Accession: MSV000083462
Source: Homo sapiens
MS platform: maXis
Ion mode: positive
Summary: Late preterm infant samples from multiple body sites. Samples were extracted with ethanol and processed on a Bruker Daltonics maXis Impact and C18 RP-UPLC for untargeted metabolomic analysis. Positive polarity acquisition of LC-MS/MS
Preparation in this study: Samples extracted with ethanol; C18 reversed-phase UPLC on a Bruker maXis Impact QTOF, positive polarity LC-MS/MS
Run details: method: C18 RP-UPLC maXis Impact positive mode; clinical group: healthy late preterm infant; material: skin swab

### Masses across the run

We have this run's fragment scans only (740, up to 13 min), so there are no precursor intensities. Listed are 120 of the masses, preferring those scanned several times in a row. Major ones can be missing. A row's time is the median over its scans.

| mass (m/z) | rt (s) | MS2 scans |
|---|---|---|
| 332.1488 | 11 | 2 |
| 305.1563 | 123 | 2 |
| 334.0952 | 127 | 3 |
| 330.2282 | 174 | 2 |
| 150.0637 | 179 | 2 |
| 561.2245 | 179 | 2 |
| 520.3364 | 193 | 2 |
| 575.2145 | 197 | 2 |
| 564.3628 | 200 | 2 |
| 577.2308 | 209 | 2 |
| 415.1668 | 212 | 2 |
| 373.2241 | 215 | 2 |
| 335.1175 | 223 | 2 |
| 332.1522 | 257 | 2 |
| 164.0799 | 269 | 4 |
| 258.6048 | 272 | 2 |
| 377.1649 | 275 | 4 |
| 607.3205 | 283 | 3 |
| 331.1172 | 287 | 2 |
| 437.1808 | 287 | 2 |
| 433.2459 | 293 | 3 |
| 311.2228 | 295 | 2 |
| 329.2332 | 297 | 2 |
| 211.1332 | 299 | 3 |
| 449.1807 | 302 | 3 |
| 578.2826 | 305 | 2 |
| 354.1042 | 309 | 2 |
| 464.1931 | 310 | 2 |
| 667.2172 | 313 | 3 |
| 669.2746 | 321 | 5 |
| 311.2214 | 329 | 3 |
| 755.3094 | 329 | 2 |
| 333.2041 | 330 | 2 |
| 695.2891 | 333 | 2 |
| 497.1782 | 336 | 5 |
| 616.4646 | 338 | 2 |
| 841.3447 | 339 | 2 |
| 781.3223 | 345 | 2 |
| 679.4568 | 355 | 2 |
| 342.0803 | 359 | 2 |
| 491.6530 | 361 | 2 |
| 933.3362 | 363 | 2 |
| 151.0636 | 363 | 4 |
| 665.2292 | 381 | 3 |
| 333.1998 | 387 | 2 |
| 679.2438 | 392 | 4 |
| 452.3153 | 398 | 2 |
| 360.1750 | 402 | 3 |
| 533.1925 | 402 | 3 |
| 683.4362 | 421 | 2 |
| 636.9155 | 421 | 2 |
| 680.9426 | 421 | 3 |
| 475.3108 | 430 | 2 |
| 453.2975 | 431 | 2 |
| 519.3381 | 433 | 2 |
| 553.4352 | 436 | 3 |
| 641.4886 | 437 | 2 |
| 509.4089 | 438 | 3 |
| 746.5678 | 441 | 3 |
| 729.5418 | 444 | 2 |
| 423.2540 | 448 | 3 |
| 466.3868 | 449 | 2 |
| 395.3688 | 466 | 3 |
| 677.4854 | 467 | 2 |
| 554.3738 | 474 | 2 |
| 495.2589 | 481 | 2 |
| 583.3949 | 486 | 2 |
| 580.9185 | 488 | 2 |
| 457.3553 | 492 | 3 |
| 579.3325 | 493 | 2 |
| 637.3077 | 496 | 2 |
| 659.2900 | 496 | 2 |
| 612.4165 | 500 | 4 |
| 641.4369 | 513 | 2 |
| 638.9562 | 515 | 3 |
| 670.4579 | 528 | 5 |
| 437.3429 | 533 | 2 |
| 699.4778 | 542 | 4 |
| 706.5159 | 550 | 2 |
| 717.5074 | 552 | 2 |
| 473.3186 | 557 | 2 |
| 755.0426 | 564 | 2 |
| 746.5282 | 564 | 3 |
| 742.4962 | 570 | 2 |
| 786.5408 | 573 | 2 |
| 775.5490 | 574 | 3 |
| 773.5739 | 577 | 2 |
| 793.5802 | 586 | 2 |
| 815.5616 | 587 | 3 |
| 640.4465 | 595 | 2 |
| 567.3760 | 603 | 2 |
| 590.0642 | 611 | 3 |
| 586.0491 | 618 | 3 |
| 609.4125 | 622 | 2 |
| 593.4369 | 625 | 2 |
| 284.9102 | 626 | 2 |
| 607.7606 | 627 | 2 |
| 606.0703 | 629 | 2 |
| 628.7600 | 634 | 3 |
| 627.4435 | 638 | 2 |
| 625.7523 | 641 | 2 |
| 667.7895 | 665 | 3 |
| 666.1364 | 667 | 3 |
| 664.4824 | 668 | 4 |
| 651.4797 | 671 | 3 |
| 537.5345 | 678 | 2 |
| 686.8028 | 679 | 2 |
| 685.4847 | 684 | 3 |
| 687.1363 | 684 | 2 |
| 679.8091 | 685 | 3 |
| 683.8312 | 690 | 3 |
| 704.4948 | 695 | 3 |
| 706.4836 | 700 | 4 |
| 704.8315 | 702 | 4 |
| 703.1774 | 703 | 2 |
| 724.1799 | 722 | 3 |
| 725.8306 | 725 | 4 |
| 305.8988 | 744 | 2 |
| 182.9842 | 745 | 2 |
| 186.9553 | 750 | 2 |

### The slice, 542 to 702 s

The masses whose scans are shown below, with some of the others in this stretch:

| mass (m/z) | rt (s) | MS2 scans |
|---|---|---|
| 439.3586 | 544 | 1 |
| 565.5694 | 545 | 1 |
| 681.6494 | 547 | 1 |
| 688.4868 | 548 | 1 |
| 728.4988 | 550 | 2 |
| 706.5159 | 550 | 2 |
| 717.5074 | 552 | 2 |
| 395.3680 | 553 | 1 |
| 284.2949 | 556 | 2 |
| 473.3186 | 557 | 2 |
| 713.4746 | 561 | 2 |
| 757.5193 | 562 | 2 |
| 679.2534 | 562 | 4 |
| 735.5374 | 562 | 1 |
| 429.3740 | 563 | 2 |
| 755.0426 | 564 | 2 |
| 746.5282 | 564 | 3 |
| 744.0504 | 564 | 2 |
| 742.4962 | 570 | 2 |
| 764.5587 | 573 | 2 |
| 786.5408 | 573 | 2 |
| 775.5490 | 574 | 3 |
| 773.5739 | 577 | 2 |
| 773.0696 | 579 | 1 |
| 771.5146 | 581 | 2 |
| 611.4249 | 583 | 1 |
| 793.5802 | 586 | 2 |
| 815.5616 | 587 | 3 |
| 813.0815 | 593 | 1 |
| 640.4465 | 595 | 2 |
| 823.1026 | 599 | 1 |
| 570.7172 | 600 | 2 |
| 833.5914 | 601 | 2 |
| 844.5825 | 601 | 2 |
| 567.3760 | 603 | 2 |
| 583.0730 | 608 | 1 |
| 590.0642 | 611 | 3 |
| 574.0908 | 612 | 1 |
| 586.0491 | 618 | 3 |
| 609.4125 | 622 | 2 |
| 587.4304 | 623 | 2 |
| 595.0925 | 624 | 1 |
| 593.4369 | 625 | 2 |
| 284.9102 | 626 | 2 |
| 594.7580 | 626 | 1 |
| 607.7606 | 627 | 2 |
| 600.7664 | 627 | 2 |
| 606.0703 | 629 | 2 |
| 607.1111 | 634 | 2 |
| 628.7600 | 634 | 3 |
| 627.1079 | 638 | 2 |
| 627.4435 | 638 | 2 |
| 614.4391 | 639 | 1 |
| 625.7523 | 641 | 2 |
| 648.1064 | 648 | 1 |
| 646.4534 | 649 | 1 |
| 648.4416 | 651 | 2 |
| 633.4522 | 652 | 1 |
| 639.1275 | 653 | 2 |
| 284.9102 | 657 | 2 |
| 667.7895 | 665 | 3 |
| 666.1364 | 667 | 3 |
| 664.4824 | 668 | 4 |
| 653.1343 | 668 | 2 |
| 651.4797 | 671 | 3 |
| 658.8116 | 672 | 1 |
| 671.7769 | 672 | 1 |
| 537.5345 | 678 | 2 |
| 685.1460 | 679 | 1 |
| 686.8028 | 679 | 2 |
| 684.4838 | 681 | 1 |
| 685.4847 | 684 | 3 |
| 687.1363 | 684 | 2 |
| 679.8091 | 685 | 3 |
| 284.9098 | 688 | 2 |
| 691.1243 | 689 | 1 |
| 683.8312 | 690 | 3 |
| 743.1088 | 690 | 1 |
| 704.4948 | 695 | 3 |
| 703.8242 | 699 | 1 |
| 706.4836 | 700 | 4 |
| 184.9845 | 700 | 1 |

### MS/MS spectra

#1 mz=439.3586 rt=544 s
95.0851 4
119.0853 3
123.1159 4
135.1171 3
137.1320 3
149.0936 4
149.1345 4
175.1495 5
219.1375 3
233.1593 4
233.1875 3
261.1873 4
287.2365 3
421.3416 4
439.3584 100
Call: C30H47O2+; most likely C30H46O2 as [M+H]+. No structure assigned. (p = 0.77).
Peak assignments: 439.3584 = precursor; 287.2365 = C20H31O+; 261.1873 = C17H25O2+; 219.1375 = C14H19O2+; 175.1495 = C13H19+; 149.1345 = C11H17+; 137.1320 = C10H17+; 135.1171 = C10H15+; 123.1159 = C9H15+; 119.0853 = C9H11+; 95.0851 = C7H11+
Chance of each structure for C30H46O2 [M+H]+: Olean-12-ene-3,11-dione, CC1(C)CCC2(C)CCC3(C)C(=CC(=O)C4C5(C)CCC(=O)C(C)(C)C5CCC43C)C2C1 (12%); CC(C)C1CCC2(C)CCC3(C)C(=CCC4C5(C)CCC(=O)C(C)(C=O)C5CCC43C)C12 (3%); CC1CCC2(C)CCC3(C)C(=CC(=O)C4C5(C)CCC(=O)C(C)(C)C5CCC43C)C2C1C (3%); something else (82%)

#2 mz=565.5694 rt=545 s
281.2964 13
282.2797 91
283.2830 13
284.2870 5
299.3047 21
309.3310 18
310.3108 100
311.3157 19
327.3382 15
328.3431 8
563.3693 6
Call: [M+H]+ of C36H72N2O2; probably N-[2-(hexadecanoylamino)ethyl]octadecanamide, CCCCCCCCCCCCCCCCCC(=O)NCCNC(=O)CCCCCCCCCCCCCCC or a near isomer. (p = 0.73). Likely class: Fatty Acyls.
Peak assignments: 327.3382 = C20H43N2O+; 310.3108 = C20H40NO+; 299.3047 = C18H39N2O+; 282.2797 = C18H36NO+; 281.2964 = C18H37N2+

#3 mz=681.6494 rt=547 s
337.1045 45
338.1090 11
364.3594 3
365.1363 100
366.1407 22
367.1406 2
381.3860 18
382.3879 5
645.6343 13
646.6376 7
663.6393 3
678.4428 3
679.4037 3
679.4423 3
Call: Best ion formula, uncertain: C42H85N2O4+.

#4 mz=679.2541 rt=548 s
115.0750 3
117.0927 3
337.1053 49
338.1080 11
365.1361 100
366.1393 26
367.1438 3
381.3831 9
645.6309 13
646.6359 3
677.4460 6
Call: Formula candidates: C40H39O10+ 0.33.

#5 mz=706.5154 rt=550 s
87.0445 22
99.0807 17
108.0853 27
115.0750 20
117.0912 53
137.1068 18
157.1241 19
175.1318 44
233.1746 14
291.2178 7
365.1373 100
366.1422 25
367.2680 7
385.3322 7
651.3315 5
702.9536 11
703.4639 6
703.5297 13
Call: Best ion formula, uncertain: C41H73NO6P+. This ion alone may not settle the call.

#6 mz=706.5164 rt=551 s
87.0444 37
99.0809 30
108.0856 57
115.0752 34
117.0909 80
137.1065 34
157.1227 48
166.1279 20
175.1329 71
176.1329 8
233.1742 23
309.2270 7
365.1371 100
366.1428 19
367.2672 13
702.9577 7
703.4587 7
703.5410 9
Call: Best ion formula, uncertain: C41H73NO6P+. This ion alone may not settle the call. (p = 0.77).
Peak assignments: 367.2672 = C25H35O2+; 175.1329 = C9H19O3+; 157.1227 = C9H17O2+; 117.0909 = C6H13O2+; 115.0752 = C6H11O2+; 99.0809 = C6H11O+; 87.0444 = C4H7O2+

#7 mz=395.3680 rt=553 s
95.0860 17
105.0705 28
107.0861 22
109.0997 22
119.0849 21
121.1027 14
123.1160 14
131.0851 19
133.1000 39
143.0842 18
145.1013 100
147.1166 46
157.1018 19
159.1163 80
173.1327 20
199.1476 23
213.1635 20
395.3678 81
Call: Best ion formula, uncertain: C29H47+. (p = 0.88). Likely class: Steroids and steroid derivatives.
Peak assignments: 395.3678 = precursor; 213.1635 = C16H21+; 199.1476 = C15H19+; 173.1327 = C13H17+; 159.1163 = C12H15+; 157.1018 = C12H13+; 147.1166 = C11H15+; 145.1013 = C11H13+; 143.0842 = C11H11+; 133.1000 = C10H13+; 131.0851 = C10H11+; 123.1160 = C9H15+; 121.1027 = C9H13+; 119.0849 = C9H11+; 109.0997 = C8H13+; 107.0861 = C8H11+; 105.0705 = C8H9+; 95.0860 = C7H11+
Chance of each structure: Ikshusterol, CCC(CCC(C)C1CCC2C3C(O)C=C4CC(O)CCC4(C)C3CCC12C)C(C)C as [M+H-2H2O]+ (19%); Stigmast-4-ene-3,6-diol, CCC(CCC(C)C1CCC2C3CC(O)C4=CC(O)CCC4(C)C3CCC12C)C(C)C as [M+H-2H2O]+ (4%); CCC(CCC(C)C1CCC2C3C=CC4=CC=CCC4(C)C3CCC12C)C(C)C as [M+H]+ (4%); something else (73%)

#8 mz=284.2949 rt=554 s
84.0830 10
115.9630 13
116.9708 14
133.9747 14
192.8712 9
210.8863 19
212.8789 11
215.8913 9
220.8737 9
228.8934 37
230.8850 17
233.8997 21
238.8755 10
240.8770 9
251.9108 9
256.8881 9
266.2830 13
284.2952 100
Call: Ion formula C18H38NO+; adduct and structure open. A better scan would help confirm this. Some main peaks are unassigned, so the spectrum may be mixed.

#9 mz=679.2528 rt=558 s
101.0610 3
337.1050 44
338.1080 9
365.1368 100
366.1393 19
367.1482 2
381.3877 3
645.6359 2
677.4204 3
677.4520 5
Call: Formula candidates: C40H39O10+ 0.17.

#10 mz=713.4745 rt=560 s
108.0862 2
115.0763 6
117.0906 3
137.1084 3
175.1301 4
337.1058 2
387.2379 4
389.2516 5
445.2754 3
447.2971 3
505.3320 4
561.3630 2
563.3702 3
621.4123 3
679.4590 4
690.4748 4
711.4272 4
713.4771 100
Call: Fragments with one fitting formula: 137.1084 C8H13N2+.

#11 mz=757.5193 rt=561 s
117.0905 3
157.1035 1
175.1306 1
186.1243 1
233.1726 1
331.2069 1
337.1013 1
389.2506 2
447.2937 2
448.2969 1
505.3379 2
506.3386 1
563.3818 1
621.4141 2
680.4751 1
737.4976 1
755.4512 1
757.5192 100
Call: Best ion formula, uncertain: C42H75N2NaO6P+. This ion alone may not settle the call. (p = 0.73).
Peak assignments: 757.5192 = precursor; 186.1243 = C11H17NNa+; 117.0905 = C6H13O2+

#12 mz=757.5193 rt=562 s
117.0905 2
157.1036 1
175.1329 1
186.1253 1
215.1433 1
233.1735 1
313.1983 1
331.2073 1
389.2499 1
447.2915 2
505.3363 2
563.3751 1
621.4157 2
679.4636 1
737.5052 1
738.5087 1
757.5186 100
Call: Best ion formula, uncertain: C42H75N2NaO6P+. This ion alone may not settle the call. (p = 0.82).
Peak assignments: 757.5186 = precursor; 186.1253 = C11H17NNa+; 175.1329 = C9H19O3+; 117.0905 = C6H13O2+

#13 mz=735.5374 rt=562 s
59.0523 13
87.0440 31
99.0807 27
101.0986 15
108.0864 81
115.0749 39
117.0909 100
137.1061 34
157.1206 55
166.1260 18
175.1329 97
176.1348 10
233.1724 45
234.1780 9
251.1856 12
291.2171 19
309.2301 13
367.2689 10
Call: Best ion formula, uncertain: C42H76N2O6P+. A better scan would help confirm this. (p = 0.75).
Peak assignments: 367.2689 = C17H40N2O4P+; 175.1329 = C9H19O3+; 137.1061 = C8H13N2+; 117.0909 = C6H13O2+; 115.0749 = C6H11O2+; 99.0807 = C6H11O+; 87.0440 = C4H7O2+

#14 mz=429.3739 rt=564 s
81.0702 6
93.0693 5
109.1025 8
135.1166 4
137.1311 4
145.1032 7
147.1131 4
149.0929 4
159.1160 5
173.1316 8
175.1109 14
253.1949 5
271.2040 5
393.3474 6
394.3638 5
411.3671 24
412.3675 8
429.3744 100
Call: C29H49O2+; most likely C29H48O2 as [M+H]+. No structure assigned. (p = 0.72).
Peak assignments: 429.3744 = precursor; 411.3671 = C29H47O+; 271.2040 = C19H27O+; 175.1109 = C12H15O+; 173.1316 = C13H17+; 159.1160 = C12H15+; 145.1032 = C11H13+; 137.1311 = C10H17+; 135.1166 = C10H15+; 109.1025 = C8H13+; 93.0693 = C7H9+; 81.0702 = C6H9+

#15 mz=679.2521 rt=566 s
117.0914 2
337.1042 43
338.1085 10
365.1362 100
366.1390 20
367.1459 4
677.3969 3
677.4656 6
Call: Formula candidates: C40H39O10+ 0.23.

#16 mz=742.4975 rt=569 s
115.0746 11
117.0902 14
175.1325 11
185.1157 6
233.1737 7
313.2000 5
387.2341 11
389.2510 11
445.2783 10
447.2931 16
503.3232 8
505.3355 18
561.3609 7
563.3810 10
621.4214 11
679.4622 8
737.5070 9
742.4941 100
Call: Formula candidates: C40H73NO9P+ 0.09.

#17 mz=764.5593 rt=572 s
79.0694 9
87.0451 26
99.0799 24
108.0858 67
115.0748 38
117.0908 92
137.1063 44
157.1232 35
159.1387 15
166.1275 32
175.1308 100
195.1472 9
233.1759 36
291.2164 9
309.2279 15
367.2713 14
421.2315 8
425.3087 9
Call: Best ion formula, uncertain: C44H79NO7P+. A better scan would help confirm this.

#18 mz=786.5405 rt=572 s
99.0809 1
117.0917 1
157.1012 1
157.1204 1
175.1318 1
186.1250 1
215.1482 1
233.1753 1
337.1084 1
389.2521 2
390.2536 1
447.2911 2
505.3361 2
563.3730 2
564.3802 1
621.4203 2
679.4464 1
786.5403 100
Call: Likely the lipid PC O-36:6 (C44H78NO7P, [M+Na]+). This ion alone may not settle the call. (p = 0.72).
Peak assignments: 786.5403 = precursor; 233.1753 = C12H25O4+; 186.1250 = C11H17NNa+; 175.1318 = C9H19O3+; 157.1012 = C12H13+; 117.0917 = C6H13O2+; 99.0809 = C6H11O+

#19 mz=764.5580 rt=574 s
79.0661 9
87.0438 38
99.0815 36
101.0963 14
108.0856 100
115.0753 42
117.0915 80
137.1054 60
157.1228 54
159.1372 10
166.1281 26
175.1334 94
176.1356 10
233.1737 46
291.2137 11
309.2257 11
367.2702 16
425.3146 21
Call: Comes out with scan 18, and together they fit one molecule, C44H78NO7P, as [M+Na]+ there and [M+H]+ here. So this ion is probably C44H79NO7P+.
Peak assignments: 233.1737 = C12H25O4+; 175.1334 = C9H19O3+; 159.1372 = C9H19O2+; 157.1228 = C9H17O2+; 117.0915 = C6H13O2+; 115.0753 = C6H11O2+; 101.0963 = C6H13O+; 99.0815 = C6H11O+; 87.0438 = C4H7O2+

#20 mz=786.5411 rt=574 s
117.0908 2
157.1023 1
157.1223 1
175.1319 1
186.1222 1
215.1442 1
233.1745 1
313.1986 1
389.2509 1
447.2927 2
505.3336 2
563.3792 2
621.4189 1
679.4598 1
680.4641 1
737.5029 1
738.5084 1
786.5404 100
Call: Likely the lipid PC O-36:6 (C44H78NO7P, [M+Na]+). This ion alone may not settle the call. (p = 0.71).
Peak assignments: 786.5404 = precursor; 233.1745 = C12H25O4+; 215.1442 = C15H19O+; 175.1319 = C9H19O3+; 157.1223 = C9H17O2+; 157.1023 = C12H13+; 117.0908 = C6H13O2+

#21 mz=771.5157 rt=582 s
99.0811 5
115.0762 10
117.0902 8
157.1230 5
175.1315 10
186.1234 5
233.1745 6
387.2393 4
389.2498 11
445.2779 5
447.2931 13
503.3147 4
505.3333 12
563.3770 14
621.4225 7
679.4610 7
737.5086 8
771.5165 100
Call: Unassigned.

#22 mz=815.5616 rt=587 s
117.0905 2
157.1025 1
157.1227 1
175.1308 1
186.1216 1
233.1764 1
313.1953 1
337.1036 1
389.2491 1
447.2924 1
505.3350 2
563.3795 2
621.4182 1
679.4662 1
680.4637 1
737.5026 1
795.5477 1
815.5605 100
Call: Best ion formula, uncertain: C46H81NaO8P+. This ion alone may not settle the call. (p = 0.62).
Peak assignments: 815.5605 = precursor; 563.3795 = C31H57NaO5P+; 233.1764 = C12H25O4+; 157.1227 = C9H17O2+; 157.1025 = C12H13+; 117.0905 = C6H13O2+

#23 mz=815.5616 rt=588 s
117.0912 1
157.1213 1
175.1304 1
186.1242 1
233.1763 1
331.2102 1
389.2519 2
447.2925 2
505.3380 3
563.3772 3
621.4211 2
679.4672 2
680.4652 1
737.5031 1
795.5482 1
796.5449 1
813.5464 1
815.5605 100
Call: Best ion formula, uncertain: C46H81NaO8P+. This ion alone may not settle the call. (p = 0.66).
Peak assignments: 815.5605 = precursor; 505.3380 = C28H51NaO4P+; 233.1763 = C12H25O4+; 157.1213 = C9H17O2+; 117.0912 = C6H13O2+

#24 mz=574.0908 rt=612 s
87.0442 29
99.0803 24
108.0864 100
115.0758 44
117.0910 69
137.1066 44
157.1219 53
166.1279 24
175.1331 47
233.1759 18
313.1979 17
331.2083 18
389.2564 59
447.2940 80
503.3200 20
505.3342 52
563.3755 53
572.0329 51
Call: Fragments with one fitting formula: 87.0442 C4H7O2+.

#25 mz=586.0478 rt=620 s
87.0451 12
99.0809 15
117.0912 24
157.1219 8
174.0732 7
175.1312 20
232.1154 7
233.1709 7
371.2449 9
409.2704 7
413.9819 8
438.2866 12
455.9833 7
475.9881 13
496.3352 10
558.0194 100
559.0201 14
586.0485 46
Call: Precursor loses C2H4 to 558.0194. Fragments with one fitting formula: 87.0451 C4H7O2+.

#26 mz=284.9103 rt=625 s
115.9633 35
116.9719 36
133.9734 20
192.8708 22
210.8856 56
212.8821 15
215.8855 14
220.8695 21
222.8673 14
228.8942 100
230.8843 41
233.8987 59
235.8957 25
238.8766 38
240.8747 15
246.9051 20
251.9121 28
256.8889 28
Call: Reads as inorganic or metal-containing ion. (p = 0.80)

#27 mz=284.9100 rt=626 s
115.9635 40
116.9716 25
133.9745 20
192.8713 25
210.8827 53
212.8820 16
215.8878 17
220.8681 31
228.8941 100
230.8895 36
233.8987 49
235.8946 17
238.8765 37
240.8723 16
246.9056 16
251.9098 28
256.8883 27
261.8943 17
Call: Reads as inorganic or metal-containing ion. (p = 0.80)

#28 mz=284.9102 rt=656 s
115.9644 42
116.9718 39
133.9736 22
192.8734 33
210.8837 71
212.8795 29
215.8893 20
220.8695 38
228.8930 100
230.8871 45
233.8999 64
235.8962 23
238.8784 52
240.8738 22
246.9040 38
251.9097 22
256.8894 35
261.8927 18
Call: Reads as inorganic or metal-containing ion. (p = 0.80)

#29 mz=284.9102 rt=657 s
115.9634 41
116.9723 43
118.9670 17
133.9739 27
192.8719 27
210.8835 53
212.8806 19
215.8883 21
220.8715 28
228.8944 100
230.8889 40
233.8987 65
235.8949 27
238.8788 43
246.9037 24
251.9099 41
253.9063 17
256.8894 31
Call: Reads as inorganic or metal-containing ion. (p = 0.80)

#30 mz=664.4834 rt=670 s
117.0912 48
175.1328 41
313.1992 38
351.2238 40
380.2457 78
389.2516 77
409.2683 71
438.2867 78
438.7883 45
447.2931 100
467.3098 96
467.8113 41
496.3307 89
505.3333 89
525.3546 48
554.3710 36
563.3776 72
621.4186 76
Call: Best ion formula, uncertain: C35H71NO8P+. This ion alone may not settle the call.

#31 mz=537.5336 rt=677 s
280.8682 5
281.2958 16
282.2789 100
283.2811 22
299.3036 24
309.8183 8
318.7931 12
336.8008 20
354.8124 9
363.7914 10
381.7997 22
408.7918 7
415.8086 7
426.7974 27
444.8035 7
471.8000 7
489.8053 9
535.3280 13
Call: Tentatively N-[2-(hexadecanoylamino)ethyl]hexadecanamide, CCCCCCCCCCCCCCCC(=O)NCCNC(=O)CCCCCCCCCCCCCCC or a related isomer (C34H68N2O2, [M+H]+). (p = 0.65). Likely class: Fatty Acyls.
Peak assignments: 299.3036 = C18H39N2O+; 282.2789 = C18H36NO+; 281.2958 = C18H37N2+

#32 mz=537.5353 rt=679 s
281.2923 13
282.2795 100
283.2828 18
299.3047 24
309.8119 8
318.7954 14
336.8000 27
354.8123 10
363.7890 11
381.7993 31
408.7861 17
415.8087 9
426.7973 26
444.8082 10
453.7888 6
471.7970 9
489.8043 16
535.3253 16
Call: Tentatively N-[2-(hexadecanoylamino)ethyl]hexadecanamide, CCCCCCCCCCCCCCCC(=O)NCCNC(=O)CCCCCCCCCCCCCCC or a related isomer (C34H68N2O2, [M+H]+). Some main peaks are unassigned, so the spectrum may be mixed.

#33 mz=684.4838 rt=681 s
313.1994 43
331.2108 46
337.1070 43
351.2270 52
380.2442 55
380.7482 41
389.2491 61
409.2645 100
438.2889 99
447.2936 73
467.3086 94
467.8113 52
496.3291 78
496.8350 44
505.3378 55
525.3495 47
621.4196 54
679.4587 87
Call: Formula candidates: C41H66NO7+ 0.13.

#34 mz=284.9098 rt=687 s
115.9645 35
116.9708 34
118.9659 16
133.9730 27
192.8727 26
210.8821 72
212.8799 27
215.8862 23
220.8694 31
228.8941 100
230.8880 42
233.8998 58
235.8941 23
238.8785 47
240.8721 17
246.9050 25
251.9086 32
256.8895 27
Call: Reads as inorganic or metal-containing ion. (p = 0.80)

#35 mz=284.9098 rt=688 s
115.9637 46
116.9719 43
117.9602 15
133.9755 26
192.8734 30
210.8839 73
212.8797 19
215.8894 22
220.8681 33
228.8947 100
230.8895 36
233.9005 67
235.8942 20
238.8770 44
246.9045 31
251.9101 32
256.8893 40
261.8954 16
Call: Reads as inorganic or metal-containing ion. (p = 0.80)

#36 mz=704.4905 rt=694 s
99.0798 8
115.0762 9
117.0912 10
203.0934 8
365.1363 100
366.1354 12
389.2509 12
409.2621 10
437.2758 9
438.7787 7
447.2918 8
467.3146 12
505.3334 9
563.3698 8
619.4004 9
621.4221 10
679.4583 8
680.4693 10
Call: Formula candidates: C37H71NO9P+ 0.14.

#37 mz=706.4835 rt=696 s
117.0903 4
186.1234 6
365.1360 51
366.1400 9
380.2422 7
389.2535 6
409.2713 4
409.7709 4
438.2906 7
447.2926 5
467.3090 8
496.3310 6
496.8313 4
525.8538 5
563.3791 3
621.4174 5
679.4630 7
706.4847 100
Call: Formula candidates: C40H69NO7P+ 0.15.

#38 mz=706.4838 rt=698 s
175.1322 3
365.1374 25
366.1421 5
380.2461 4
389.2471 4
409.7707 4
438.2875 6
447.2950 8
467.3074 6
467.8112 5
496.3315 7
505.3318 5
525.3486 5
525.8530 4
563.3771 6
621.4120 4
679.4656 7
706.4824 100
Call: Formula candidates: C40H69NO7P+ 0.19; C47H64NO4+ 0.08.

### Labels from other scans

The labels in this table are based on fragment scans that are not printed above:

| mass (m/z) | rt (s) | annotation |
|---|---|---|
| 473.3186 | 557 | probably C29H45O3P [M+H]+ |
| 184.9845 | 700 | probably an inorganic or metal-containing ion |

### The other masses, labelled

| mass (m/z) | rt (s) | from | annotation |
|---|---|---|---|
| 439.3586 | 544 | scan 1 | probably C30H46O2 [M+H]+ |
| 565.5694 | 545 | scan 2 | likely N-[2-(hexadecanoylamino)ethyl]octadecanamide or an isomer, C36H72N2O2 [M+H]+, usually a lab contaminant |
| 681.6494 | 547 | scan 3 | tentatively C42H85N2O4+ |
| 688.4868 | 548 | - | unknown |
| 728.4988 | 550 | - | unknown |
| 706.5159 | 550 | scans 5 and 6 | tentatively C41H73NO6P+ |
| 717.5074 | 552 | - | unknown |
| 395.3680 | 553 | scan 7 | tentatively C29H47+ |
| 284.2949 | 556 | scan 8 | probably C18H38NO+ (the spectrum may be mixed) |
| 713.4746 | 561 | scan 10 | unknown |
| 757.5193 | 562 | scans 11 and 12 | tentatively C42H75N2NaO6P+ |
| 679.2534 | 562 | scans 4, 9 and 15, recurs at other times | unknown (perhaps background, or a peak's tail) |
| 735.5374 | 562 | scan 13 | tentatively C42H76N2O6P+ |
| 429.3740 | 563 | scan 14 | probably C29H48O2 [M+H]+ |
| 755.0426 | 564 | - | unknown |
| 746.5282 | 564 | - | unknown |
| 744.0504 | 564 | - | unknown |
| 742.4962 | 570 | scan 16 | unknown |
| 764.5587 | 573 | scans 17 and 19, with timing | probably [M+H]+ of the molecule that gives 786.5408 (likely PC O-36:6) |
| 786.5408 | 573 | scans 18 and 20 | likely PC O-36:6, C44H78NO7P [M+Na]+ |
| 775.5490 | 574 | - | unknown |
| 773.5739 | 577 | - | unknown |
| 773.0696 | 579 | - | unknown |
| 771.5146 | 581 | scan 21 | unknown |
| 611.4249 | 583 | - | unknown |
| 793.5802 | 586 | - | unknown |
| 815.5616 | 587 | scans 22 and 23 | tentatively C46H81NaO8P+ |
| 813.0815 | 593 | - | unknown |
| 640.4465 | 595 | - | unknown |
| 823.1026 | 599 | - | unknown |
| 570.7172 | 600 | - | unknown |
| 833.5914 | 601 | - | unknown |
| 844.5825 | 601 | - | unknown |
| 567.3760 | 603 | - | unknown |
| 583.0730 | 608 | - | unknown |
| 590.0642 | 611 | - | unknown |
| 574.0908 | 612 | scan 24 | unknown |
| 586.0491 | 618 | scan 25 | unknown |
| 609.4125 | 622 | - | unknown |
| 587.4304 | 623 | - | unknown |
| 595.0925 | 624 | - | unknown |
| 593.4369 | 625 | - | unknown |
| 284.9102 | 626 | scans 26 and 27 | probably an inorganic or metal-containing ion |
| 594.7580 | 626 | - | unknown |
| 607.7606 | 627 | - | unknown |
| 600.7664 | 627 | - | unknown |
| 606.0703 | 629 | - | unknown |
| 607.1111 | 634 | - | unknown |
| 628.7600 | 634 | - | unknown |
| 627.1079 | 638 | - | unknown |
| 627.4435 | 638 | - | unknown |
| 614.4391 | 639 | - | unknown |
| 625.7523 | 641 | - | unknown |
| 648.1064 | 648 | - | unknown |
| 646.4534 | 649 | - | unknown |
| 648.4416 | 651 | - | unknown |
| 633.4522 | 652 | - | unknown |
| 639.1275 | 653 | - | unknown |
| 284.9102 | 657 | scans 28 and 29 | probably an inorganic or metal-containing ion |
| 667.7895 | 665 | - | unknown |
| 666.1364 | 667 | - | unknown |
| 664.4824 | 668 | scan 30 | tentatively C35H71NO8P+ |
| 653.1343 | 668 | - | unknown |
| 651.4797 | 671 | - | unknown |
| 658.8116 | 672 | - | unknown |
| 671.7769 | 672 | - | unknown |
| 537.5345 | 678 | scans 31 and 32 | tentatively N-[2-(hexadecanoylamino)ethyl]hexadecanamide or an isomer, C34H68N2O2 [M+H]+, usually a lab contaminant |
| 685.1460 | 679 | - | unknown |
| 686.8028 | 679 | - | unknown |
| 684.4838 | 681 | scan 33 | unknown |
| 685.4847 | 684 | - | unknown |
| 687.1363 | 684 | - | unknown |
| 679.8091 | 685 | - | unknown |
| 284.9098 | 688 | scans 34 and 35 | probably an inorganic or metal-containing ion |
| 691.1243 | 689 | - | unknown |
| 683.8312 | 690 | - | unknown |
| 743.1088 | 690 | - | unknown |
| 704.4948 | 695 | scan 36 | unknown |
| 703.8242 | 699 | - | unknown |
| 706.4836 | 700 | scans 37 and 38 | unknown |

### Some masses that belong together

- At 573 s, 2 masses probably come from one molecule, likely PC O-36:6 (C44H78NO7P): 786.5408 [M+Na]+ and 764.5587 [M+H]+.